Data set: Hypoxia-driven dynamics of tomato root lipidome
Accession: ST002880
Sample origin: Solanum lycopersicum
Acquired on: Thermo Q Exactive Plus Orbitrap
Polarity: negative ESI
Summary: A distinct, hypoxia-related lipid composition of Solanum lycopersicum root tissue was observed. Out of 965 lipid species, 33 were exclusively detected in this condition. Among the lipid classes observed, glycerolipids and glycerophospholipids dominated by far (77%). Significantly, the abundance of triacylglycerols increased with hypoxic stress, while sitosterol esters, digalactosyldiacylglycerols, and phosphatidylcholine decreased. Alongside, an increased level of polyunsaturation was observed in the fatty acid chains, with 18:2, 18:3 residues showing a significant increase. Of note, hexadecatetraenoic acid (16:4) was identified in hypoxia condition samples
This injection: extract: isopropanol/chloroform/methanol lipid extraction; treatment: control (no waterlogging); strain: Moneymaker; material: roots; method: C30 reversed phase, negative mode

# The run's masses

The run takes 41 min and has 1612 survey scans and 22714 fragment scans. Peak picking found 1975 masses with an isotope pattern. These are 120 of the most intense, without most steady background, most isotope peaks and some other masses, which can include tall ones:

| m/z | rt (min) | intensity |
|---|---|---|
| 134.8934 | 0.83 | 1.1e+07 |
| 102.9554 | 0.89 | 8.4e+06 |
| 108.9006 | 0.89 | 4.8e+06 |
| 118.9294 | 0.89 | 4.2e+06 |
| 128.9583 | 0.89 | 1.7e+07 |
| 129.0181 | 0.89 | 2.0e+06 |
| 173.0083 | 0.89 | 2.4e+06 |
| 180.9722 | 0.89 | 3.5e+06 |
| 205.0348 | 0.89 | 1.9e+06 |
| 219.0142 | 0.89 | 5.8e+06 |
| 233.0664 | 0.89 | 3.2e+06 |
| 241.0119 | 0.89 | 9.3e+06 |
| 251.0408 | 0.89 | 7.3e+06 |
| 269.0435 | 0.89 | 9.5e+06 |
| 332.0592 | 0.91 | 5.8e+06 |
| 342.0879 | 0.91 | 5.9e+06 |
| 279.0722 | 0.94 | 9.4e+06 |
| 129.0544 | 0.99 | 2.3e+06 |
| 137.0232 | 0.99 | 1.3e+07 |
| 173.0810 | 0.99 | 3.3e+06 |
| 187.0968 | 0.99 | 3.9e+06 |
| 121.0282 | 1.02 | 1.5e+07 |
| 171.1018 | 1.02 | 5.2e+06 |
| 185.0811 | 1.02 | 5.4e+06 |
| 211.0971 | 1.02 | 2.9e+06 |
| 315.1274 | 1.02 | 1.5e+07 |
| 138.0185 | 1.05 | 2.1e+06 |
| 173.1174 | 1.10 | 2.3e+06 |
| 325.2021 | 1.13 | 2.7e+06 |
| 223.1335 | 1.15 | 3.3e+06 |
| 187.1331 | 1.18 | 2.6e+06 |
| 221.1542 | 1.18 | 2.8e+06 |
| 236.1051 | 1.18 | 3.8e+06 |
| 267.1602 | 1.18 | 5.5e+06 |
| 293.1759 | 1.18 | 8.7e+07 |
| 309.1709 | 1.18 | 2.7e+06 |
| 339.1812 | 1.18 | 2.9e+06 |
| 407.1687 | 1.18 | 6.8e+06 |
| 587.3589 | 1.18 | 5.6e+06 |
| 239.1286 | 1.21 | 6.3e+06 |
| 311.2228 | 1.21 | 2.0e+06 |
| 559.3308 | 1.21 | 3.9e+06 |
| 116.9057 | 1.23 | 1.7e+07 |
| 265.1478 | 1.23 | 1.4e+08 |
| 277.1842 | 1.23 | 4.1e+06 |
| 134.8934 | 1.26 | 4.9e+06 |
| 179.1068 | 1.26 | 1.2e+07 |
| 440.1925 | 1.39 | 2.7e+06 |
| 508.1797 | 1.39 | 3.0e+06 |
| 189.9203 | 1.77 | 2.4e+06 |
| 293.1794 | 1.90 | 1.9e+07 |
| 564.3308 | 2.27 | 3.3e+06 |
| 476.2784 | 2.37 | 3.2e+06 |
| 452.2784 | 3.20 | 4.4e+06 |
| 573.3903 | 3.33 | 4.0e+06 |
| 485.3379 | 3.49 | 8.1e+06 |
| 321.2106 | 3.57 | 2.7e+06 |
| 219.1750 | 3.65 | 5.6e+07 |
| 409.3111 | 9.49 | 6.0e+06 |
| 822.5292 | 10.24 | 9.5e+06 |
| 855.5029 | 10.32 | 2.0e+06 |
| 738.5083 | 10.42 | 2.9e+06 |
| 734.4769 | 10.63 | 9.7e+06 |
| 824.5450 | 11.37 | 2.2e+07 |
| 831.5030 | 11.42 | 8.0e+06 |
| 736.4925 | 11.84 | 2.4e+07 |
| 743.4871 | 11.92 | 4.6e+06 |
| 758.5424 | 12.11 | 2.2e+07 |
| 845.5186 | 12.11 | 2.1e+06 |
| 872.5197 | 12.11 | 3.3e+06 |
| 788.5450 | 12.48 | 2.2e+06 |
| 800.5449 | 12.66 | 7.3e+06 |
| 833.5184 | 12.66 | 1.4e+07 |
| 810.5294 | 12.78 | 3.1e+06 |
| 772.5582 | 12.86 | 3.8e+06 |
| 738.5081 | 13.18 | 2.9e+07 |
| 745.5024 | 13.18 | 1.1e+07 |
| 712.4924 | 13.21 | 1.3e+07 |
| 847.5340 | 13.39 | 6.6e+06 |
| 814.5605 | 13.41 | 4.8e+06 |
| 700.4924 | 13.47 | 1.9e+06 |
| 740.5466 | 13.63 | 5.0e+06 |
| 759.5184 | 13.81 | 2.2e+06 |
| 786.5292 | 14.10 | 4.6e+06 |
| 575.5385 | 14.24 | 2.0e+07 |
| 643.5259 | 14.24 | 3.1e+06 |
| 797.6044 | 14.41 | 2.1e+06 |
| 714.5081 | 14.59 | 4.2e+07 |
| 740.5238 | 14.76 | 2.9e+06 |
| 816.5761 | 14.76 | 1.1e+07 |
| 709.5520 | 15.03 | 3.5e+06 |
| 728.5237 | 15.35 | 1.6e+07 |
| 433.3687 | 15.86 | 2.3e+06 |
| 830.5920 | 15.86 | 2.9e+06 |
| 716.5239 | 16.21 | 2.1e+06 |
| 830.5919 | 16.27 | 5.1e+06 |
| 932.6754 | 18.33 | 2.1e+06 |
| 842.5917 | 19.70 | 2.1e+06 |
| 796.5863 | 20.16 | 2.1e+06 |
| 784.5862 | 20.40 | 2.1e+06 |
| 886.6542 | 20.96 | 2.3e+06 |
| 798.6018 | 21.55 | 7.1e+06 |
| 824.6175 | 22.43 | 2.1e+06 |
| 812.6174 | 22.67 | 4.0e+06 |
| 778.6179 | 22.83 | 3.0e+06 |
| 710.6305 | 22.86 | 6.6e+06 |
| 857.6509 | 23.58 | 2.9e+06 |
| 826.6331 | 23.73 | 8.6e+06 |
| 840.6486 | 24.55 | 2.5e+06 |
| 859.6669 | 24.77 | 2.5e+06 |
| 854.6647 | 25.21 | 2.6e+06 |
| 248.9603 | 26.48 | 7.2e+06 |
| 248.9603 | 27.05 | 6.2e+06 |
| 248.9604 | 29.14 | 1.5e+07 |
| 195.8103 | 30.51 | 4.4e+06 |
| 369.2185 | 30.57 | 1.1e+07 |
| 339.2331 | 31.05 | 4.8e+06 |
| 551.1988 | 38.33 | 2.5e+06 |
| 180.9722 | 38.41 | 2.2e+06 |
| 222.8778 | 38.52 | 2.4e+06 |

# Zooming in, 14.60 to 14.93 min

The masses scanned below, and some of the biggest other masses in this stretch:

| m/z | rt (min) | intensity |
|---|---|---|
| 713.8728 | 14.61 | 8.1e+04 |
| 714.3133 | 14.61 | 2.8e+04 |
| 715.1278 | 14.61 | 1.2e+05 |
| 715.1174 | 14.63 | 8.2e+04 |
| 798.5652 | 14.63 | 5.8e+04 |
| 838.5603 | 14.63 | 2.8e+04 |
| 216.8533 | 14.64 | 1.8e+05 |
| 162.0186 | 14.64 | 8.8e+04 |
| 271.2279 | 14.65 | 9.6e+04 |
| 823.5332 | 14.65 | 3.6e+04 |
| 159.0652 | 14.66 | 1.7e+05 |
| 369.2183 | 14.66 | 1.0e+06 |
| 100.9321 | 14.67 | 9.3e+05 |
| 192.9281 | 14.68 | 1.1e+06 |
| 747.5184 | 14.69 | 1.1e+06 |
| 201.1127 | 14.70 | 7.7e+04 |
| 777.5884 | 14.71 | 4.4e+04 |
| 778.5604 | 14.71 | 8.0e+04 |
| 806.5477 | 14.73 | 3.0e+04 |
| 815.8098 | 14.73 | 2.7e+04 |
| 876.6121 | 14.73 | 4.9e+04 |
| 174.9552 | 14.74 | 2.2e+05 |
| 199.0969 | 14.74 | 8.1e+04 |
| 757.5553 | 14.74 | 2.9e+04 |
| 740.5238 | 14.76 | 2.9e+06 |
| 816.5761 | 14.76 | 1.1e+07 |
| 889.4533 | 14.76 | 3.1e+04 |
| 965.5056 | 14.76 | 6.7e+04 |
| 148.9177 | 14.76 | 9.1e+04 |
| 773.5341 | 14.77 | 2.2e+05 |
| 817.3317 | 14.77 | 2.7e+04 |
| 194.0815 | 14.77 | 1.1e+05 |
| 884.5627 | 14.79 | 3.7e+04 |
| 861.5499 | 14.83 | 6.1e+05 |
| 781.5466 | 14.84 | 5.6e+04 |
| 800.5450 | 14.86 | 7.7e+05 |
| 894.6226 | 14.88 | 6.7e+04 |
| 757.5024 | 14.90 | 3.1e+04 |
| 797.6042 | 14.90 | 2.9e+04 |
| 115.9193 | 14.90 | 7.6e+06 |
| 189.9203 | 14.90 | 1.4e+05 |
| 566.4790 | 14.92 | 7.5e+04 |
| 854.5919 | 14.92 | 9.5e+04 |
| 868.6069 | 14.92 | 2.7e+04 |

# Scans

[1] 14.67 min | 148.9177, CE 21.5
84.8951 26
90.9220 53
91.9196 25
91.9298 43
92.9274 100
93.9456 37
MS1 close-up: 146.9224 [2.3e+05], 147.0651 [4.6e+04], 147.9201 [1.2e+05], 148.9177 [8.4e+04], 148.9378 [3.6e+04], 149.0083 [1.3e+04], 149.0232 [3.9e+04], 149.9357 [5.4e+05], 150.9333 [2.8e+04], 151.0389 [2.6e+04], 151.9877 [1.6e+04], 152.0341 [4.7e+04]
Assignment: Likely inorganic or metal-containing ion. Estimated probability 0.80. The spectrum may be mixed.

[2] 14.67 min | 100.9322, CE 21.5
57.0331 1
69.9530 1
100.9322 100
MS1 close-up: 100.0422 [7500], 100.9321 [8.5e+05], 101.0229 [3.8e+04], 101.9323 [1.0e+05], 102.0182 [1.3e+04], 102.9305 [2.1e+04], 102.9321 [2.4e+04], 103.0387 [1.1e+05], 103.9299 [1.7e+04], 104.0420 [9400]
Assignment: Likely inorganic or metal-containing ion. A better scan would help confirm this. Estimated probability 0.78.

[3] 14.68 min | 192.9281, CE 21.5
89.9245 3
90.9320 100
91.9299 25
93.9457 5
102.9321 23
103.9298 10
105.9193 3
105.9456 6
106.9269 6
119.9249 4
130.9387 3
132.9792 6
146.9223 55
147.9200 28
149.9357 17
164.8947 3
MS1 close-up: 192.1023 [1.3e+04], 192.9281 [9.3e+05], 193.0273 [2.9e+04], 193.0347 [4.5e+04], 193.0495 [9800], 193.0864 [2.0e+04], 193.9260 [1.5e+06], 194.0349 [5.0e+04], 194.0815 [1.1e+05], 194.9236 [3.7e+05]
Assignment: Likely inorganic or metal-containing ion. Estimated probability 0.80.

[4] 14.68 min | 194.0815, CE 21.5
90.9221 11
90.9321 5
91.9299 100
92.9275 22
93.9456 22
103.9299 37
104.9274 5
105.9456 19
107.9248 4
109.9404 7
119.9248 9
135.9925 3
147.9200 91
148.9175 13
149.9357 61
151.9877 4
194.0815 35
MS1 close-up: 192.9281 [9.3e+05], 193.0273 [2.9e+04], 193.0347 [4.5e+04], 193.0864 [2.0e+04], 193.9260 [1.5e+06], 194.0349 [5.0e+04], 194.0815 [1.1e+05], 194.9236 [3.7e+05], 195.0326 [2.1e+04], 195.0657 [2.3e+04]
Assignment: Likely inorganic or metal-containing ion. Estimated probability 0.80. The spectrum may be mixed.

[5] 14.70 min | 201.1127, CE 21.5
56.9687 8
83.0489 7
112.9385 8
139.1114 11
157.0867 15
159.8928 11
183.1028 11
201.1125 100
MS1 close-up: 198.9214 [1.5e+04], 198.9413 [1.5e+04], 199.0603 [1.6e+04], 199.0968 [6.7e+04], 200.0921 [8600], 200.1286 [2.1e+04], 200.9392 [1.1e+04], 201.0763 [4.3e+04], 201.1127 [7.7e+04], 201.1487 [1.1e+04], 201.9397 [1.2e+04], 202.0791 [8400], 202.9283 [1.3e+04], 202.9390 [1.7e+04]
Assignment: Best ion formula, uncertain: C10H17O4-. A better scan would help confirm this.

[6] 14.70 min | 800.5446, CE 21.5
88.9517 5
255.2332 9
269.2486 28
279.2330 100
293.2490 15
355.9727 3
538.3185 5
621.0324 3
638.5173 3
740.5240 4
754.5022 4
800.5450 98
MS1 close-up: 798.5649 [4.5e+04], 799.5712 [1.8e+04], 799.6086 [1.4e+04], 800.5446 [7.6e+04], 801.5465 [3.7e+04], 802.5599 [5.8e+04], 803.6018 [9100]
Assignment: Probably PS 37:2, C43H80NO10P, as [M-H]-. Estimated probability 0.80.
Assigned peaks: m/z 800.5450 precursor | m/z 293.2490 C19H33O2- | m/z 279.2330 C18H31O2- | m/z 269.2486 C17H33O2- | m/z 255.2332 C16H31O2-

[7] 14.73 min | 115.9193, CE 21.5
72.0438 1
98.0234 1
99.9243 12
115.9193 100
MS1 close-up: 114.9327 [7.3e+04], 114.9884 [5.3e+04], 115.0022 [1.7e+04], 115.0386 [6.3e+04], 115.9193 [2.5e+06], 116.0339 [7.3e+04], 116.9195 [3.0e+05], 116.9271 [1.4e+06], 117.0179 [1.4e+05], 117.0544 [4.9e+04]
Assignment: Likely inorganic or metal-containing ion. Estimated probability 0.80.

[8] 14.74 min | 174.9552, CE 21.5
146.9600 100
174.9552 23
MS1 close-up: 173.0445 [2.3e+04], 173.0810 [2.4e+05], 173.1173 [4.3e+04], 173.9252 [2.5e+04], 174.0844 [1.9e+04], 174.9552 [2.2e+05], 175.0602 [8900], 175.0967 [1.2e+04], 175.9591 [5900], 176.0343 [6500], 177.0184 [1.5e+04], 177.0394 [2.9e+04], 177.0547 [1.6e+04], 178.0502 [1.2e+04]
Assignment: Likely inorganic or metal-containing ion. Estimated probability 0.65.

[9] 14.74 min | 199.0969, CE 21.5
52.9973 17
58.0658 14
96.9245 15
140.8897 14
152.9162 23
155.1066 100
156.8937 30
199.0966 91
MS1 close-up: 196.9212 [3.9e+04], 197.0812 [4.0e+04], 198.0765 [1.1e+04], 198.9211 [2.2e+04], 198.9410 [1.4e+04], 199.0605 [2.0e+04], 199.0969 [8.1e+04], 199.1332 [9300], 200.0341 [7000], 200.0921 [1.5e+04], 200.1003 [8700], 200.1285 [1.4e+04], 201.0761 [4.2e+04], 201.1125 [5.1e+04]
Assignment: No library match. No confident formula. Mass differences fit CO2 to 155.1066.

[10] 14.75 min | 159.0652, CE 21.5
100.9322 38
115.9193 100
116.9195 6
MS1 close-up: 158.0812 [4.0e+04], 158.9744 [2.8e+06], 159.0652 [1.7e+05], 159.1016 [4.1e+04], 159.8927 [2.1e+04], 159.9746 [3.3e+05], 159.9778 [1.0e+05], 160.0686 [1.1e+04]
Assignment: Likely inorganic or metal-containing ion. Estimated probability 0.80. The spectrum may be mixed.

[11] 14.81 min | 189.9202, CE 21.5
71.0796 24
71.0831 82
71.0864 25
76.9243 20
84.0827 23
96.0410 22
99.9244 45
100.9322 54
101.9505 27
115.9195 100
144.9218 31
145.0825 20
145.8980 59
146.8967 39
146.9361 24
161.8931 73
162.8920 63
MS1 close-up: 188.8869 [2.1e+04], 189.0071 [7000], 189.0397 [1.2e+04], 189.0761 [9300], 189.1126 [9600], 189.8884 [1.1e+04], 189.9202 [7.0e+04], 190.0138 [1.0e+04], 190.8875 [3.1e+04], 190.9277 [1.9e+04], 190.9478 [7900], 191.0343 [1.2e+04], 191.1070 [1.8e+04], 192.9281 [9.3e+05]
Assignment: Likely inorganic or metal-containing ion. Estimated probability 0.80.

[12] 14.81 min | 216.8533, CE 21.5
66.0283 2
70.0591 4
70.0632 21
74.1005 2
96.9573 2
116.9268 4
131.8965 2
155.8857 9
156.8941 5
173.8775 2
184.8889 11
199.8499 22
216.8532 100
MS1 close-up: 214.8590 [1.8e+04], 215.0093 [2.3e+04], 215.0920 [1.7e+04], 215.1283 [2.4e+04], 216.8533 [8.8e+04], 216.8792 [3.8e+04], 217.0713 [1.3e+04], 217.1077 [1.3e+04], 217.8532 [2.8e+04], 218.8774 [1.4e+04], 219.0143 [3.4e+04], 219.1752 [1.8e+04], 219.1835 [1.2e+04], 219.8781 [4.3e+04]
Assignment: Likely inorganic or metal-containing ion. A better scan would help confirm this. Estimated probability 0.78.

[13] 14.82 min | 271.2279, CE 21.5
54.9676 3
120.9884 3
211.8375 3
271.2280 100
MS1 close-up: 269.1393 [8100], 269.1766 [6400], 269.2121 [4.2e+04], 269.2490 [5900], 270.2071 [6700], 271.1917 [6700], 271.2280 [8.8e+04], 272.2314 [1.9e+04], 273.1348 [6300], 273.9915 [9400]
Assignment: Best ion formula, uncertain: C16H31O3-.

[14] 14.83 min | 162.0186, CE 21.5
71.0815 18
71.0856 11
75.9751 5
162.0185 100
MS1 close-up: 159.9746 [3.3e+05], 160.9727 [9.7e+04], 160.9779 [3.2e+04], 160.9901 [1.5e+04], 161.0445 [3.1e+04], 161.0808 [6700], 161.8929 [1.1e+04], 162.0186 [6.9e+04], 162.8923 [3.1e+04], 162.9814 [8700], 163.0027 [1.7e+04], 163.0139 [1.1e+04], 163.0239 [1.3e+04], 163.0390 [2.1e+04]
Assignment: Likely inorganic or metal-containing ion. A better scan would help confirm this. Estimated probability 0.78.

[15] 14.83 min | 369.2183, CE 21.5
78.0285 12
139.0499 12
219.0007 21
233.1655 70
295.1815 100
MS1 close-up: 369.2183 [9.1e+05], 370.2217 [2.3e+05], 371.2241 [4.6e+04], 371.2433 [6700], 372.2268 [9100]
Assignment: Ion formula C22H29N2O3-; adduct and structure open. A better scan would help confirm this. Estimated probability 0.94.
Assigned peaks: m/z 295.1815 C19H23N2O- (loss of C3H6O2) | m/z 233.1655 C14H21N2O- (loss of C8H8O2)

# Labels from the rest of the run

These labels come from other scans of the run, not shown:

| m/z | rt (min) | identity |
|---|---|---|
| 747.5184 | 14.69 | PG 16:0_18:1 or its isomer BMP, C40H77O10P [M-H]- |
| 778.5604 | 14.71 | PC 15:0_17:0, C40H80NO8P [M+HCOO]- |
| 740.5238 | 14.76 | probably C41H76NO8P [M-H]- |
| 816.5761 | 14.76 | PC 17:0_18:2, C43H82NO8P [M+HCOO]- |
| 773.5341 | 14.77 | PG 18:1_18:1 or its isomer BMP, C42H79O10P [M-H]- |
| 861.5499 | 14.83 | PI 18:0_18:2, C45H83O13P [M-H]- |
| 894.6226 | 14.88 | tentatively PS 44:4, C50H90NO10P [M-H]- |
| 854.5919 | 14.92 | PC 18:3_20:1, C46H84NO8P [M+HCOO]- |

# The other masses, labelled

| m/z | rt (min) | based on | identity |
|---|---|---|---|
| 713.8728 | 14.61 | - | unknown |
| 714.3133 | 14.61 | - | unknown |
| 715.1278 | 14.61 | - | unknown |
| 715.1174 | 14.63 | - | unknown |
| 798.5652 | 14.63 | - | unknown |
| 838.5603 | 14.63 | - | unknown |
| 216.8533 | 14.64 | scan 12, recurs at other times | probably an inorganic or metal-containing ion (perhaps background, or a peak's tail) |
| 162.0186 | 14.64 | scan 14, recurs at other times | probably an inorganic or metal-containing ion (perhaps background, or a peak's tail) |
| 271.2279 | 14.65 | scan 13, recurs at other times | tentatively C16H31O3- (perhaps background, or a peak's tail) |
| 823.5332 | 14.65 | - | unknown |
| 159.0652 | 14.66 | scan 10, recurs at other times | probably an inorganic or metal-containing ion (perhaps background, or a peak's tail) |
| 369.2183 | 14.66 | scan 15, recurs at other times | probably C22H29N2O3- (perhaps background, or a peak's tail) |
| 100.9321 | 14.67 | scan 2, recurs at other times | probably an inorganic or metal-containing ion (perhaps background, or a peak's tail) |
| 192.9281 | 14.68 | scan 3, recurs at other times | probably an inorganic or metal-containing ion (perhaps background, or a peak's tail) |
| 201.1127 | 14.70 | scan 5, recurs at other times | tentatively C10H17O4- (perhaps background, or a peak's tail) |
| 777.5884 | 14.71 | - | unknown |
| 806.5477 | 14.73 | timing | probably [M+Cl]- of the molecule that gives 816.5761 (PC 17:0_18:2) |
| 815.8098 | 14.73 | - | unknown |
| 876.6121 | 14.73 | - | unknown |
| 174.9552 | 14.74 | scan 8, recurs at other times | probably an inorganic or metal-containing ion (perhaps background, or a peak's tail) |
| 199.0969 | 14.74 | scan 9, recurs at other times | unknown (perhaps background, or a peak's tail) |
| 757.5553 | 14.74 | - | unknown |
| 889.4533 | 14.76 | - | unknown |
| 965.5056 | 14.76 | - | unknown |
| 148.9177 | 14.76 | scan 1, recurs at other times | probably an inorganic or metal-containing ion (perhaps background, or a peak's tail) |
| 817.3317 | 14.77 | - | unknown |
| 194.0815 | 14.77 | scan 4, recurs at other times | probably an inorganic or metal-containing ion (perhaps background, or a peak's tail) |
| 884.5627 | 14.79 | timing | probably [M+HCOO+HCOONa]- of the molecule that gives 816.5761 (PC 17:0_18:2) |
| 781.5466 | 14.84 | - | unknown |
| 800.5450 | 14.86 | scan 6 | likely PS 37:2, C43H80NO10P [M-H]- |
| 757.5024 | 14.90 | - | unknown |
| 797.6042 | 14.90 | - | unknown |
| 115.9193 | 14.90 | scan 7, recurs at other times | probably an inorganic or metal-containing ion (perhaps background, or a peak's tail) |
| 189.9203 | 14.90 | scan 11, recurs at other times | probably an inorganic or metal-containing ion (perhaps background, or a peak's tail) |
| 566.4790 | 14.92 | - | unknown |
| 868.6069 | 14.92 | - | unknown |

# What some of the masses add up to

- At 14.76 min, 3 masses probably come from one molecule, PC 17:0_18:2 (C43H82NO8P): 816.5761 [M+HCOO]-, 806.5477 [M+Cl]- and 884.5627 [M+HCOO+HCOONa]-.